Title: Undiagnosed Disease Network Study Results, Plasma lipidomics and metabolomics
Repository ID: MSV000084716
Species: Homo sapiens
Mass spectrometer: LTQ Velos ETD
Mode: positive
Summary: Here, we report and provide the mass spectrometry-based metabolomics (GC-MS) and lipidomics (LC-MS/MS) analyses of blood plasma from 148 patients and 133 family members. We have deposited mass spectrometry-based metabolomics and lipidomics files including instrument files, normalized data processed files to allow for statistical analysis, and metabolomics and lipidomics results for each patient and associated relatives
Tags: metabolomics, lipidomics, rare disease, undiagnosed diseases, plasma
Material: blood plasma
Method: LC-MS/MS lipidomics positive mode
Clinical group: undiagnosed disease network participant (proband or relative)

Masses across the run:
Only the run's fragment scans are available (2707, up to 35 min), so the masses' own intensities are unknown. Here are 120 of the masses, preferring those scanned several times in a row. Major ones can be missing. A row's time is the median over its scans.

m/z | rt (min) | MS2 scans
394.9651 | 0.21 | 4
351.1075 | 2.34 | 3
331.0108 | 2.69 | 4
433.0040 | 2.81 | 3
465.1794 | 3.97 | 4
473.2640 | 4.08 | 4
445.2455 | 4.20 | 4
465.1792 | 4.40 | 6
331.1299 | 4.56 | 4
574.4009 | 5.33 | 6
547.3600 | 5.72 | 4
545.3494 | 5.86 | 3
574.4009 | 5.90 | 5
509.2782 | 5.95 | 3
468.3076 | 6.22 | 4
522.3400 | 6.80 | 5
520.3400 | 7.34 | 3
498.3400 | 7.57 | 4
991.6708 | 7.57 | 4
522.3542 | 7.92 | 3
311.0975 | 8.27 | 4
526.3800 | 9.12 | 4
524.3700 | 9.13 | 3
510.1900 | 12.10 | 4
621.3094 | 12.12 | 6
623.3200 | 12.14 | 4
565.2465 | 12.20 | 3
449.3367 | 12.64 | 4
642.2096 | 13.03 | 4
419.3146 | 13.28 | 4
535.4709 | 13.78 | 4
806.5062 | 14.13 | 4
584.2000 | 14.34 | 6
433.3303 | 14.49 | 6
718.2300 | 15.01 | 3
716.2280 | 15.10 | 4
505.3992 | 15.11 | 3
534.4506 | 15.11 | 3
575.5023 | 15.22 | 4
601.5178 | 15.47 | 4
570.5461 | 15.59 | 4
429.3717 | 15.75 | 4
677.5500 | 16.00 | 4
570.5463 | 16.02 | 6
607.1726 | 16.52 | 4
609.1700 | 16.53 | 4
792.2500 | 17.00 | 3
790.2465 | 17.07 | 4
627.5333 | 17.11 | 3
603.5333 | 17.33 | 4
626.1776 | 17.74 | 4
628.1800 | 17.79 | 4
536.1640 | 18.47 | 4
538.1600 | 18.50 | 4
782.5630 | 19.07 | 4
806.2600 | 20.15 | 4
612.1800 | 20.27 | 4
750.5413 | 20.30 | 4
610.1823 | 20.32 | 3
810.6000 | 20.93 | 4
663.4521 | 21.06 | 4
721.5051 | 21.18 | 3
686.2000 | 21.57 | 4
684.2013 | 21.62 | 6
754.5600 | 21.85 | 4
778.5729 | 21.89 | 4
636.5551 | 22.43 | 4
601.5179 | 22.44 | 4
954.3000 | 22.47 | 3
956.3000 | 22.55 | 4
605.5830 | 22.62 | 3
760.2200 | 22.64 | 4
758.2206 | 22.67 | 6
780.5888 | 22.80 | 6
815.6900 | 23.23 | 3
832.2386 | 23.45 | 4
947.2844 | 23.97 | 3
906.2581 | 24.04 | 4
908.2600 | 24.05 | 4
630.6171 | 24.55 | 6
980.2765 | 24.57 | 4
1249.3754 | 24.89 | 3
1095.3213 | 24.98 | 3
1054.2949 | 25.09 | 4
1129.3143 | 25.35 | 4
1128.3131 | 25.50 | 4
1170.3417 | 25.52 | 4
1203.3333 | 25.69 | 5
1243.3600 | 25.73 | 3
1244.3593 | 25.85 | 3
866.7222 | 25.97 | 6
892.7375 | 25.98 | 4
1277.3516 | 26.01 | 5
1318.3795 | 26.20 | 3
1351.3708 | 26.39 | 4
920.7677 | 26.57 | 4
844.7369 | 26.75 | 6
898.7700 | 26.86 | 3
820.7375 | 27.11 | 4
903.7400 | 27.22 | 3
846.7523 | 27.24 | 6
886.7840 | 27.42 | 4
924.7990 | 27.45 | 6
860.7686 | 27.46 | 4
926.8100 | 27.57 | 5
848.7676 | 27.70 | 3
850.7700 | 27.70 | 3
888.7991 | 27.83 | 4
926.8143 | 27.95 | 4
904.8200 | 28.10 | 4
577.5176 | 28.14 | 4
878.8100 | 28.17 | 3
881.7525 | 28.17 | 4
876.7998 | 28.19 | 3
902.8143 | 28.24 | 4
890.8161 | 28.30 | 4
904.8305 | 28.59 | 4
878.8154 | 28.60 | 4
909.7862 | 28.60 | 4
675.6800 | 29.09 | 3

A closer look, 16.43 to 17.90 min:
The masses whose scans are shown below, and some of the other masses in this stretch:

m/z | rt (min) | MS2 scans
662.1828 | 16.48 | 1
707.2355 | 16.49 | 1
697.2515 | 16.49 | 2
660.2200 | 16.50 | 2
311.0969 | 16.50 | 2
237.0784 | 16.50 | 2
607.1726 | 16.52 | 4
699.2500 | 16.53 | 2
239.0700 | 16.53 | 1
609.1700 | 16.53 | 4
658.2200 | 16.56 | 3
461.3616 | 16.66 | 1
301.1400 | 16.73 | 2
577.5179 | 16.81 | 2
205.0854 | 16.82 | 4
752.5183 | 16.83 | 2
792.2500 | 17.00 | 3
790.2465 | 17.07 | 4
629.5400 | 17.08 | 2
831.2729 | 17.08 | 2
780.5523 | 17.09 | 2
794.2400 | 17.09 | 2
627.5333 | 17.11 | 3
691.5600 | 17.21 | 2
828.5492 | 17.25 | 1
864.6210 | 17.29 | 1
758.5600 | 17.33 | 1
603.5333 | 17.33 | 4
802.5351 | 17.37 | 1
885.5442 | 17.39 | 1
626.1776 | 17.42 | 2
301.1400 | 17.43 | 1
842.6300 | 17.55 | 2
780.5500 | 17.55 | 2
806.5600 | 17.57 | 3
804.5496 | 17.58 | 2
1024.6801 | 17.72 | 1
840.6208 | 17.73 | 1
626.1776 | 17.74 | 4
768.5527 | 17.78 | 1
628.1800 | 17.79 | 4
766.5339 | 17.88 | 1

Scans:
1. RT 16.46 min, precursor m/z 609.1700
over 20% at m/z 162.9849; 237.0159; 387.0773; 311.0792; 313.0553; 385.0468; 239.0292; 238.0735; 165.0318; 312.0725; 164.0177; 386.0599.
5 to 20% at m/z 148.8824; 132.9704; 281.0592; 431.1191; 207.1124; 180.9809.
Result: Formula only (level 4): ion C32H26FN6O4S+; adduct uncertain.

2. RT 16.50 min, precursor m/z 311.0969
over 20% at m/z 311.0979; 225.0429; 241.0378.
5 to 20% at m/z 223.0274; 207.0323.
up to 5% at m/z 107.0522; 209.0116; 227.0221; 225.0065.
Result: Reads as siloxane background ion.

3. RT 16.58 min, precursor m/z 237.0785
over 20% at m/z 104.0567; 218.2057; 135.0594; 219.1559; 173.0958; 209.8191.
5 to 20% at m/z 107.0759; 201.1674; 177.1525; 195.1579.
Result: Best ion formula, uncertain: C12H14ClN2O+. A better scan would help confirm this. Some main peaks are unassigned, so the spectrum may be mixed.

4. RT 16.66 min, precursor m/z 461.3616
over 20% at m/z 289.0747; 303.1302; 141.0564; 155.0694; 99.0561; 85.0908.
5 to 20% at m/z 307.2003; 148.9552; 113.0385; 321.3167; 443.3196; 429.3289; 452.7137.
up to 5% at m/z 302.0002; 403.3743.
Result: Best ion formula, uncertain: C29H49O4+. A better scan would help confirm this. Some main peaks are unassigned, so the spectrum may be mixed.

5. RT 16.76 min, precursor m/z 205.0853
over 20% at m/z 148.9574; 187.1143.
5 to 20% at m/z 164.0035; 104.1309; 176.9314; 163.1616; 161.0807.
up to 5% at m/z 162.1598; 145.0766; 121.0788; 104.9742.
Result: Best ion formula, uncertain: C12H13O3+. A better scan would help confirm this. Some main peaks are unassigned, so the spectrum may be mixed.

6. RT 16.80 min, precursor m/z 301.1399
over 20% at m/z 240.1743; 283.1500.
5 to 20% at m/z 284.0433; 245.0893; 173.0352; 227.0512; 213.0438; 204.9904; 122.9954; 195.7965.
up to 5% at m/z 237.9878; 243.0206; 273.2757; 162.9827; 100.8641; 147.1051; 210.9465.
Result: The ion is C16H22NaO4+. Another ion of the same compound would help confirm this. Some main peaks are unassigned, so the spectrum may be mixed.

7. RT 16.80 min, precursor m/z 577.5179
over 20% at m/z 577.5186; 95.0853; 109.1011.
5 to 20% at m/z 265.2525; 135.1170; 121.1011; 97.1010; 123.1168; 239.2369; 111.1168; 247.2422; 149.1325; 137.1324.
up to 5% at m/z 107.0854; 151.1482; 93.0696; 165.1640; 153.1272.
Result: The ion is C37H69O4+. Class: Glycerolipids.

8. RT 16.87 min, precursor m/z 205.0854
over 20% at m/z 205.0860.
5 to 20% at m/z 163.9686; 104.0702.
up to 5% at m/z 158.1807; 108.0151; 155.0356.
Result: Best ion formula, uncertain: C12H13O3+.

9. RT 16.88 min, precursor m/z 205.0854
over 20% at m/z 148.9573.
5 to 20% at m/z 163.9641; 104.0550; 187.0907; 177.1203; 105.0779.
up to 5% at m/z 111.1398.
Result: Best ion formula, uncertain: C12H13O3+. A better scan would help confirm this. Some main peaks are unassigned, so the spectrum may be mixed.

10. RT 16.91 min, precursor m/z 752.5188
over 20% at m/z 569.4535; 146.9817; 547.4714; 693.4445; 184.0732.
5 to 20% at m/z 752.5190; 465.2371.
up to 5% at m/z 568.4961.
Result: Likely formula C40H76NO8P ([M+Na]+, ion C40H76NNaO8P+). Class: Glycerophospholipids.

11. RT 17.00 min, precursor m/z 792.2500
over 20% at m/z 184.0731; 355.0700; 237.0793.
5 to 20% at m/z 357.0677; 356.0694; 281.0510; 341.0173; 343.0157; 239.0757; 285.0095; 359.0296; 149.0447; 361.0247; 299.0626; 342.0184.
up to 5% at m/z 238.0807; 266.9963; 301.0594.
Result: Reads as siloxane background ion. A better scan would help confirm this.

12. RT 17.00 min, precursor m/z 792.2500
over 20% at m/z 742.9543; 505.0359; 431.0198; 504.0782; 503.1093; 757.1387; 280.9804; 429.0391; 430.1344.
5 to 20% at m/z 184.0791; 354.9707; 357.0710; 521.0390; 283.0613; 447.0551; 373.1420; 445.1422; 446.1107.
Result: Reads as siloxane background ion. A better scan would help confirm this.

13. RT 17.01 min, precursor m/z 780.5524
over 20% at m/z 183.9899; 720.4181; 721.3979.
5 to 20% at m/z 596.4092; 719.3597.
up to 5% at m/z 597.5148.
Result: Best ion formula, uncertain: C44H79NO8P+. A better scan would help confirm this. Some main peaks are unassigned, so the spectrum may be mixed.

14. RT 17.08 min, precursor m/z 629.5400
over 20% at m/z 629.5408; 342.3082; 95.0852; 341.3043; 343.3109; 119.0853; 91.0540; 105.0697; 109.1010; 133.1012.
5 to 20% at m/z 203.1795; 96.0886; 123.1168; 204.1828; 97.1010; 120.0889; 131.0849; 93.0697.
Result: Best ion formula, uncertain: C41H71O4+. What was isolated is the M+2 isotope of that ion.

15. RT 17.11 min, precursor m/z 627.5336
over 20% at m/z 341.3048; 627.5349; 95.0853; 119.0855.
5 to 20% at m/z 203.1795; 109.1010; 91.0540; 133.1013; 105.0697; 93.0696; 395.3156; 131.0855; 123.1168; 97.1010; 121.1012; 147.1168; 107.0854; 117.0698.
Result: Best ion formula, uncertain: C41H71O4+.

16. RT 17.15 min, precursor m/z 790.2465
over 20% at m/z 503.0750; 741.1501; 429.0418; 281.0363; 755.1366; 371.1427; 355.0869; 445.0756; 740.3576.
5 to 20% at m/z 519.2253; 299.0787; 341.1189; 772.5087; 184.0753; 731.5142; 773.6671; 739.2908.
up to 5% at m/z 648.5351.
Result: Reads as siloxane background ion. A better scan would help confirm this.

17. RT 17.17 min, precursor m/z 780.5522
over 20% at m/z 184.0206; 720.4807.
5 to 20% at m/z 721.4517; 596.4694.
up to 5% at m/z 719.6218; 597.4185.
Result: Best ion formula, uncertain: C44H79NO8P+. A better scan would help confirm this.

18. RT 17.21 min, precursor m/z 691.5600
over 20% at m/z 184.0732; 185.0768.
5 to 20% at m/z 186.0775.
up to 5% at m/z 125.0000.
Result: Reads as inorganic or metal-containing ion. A better scan would help confirm this.

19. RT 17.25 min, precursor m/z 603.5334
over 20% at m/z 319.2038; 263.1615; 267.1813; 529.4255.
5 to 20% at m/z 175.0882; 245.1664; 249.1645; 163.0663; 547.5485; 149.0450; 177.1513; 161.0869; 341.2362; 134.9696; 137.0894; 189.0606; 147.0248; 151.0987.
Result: The ion is C39H71O4+. A better scan would help confirm this. Some main peaks are unassigned, so the spectrum may be mixed.

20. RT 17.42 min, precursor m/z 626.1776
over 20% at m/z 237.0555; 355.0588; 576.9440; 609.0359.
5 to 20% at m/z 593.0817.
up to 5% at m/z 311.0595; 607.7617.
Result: Reads as siloxane background ion. A better scan would help confirm this.

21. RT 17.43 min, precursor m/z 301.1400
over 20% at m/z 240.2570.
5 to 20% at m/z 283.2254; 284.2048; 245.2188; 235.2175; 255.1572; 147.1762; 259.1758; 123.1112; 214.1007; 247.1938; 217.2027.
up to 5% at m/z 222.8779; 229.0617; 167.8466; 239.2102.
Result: The ion is C16H22NaO4+. Another ion of the same compound would help confirm this. Some main peaks are unassigned, so the spectrum may be mixed.

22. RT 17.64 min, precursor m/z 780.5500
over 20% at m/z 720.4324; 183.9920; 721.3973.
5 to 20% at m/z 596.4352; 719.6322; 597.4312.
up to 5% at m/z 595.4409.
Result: Best ion formula, uncertain: C44H79NO8P+. Some main peaks are unassigned, so the spectrum may be mixed.

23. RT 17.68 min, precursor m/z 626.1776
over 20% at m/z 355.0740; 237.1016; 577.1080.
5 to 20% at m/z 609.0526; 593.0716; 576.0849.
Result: Reads as siloxane background ion. A better scan would help confirm this.

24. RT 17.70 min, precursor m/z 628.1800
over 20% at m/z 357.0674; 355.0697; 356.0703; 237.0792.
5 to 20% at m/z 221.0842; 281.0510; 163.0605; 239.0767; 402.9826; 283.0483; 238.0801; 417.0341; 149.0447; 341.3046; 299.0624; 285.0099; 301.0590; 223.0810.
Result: Low-mass fragments fit 163.0605 C6H11O5+, 149.0447 C5H9O5+.

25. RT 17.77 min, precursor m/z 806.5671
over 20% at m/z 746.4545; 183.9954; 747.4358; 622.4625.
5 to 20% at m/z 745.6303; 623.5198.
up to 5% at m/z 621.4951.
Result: Best ion formula, uncertain: C46H81NO8P+. Some main peaks are unassigned, so the spectrum may be mixed.

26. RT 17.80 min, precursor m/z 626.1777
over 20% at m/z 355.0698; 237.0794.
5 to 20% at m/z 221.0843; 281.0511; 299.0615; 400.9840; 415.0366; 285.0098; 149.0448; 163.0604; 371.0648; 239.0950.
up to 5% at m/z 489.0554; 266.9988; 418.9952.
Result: Low-mass fragments fit 163.0604 C6H11O5+, 149.0448 C5H9O5+.

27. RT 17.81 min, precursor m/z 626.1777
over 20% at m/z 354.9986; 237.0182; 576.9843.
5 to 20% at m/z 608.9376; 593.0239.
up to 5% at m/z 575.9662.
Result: Reads as siloxane background ion. A better scan would help confirm this.

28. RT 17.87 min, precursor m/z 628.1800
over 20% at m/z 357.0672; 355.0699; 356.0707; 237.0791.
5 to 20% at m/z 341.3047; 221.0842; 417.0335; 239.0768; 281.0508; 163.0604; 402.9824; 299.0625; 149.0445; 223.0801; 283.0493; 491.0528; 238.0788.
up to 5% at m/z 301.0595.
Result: Low-mass fragments fit 163.0604 C6H11O5+, 149.0445 C5H9O5+.

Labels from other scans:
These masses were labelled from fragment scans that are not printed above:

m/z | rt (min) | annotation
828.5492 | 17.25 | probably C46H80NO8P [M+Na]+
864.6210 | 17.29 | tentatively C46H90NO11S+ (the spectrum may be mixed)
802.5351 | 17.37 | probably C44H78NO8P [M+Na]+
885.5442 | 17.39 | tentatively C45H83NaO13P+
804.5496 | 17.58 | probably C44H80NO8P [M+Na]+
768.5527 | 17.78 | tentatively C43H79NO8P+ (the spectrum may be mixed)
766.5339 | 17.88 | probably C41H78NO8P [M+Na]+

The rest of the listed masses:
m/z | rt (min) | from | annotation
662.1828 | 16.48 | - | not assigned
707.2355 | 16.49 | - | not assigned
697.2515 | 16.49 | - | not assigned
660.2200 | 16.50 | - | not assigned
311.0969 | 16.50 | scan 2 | probably a siloxane background ion
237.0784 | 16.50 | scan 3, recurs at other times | tentatively C12H14ClN2O+ (the spectrum may be mixed) (perhaps background, or a peak's tail)
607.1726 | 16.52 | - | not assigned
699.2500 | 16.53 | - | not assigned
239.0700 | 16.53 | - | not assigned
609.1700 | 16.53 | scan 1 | C32H26FN6O4S+
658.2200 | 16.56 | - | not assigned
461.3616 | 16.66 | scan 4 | tentatively C29H49O4+ (the spectrum may be mixed)
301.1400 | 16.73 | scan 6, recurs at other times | probably C16H22NaO4+ (the spectrum may be mixed) (perhaps background, or a peak's tail)
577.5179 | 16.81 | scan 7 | C37H69O4+
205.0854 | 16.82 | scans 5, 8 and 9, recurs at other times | tentatively C12H13O3+ (the spectrum may be mixed) (perhaps background, or a peak's tail)
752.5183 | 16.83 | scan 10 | probably C40H76NO8P [M+Na]+
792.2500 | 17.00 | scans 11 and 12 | probably a siloxane background ion
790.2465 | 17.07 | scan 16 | probably a siloxane background ion
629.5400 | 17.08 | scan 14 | perhaps an isotope peak of C41H71O4+
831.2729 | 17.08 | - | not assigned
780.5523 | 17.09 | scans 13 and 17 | tentatively C44H79NO8P+ (the spectrum may be mixed)
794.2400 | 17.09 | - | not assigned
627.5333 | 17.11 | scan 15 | tentatively C41H71O4+
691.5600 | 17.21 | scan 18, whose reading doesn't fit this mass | not assigned
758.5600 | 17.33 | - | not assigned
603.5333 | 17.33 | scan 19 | probably C39H71O4+ (the spectrum may be mixed)
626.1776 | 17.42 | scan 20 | probably a siloxane background ion
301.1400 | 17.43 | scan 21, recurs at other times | probably C16H22NaO4+ (the spectrum may be mixed) (perhaps background, or a peak's tail)
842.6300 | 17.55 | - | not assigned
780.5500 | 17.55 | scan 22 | tentatively C44H79NO8P+ (the spectrum may be mixed)
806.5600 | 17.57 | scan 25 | tentatively C46H81NO8P+ (the spectrum may be mixed)
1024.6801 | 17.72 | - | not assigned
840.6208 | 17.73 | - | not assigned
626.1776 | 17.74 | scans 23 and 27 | probably a siloxane background ion
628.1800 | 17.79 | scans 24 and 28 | not assigned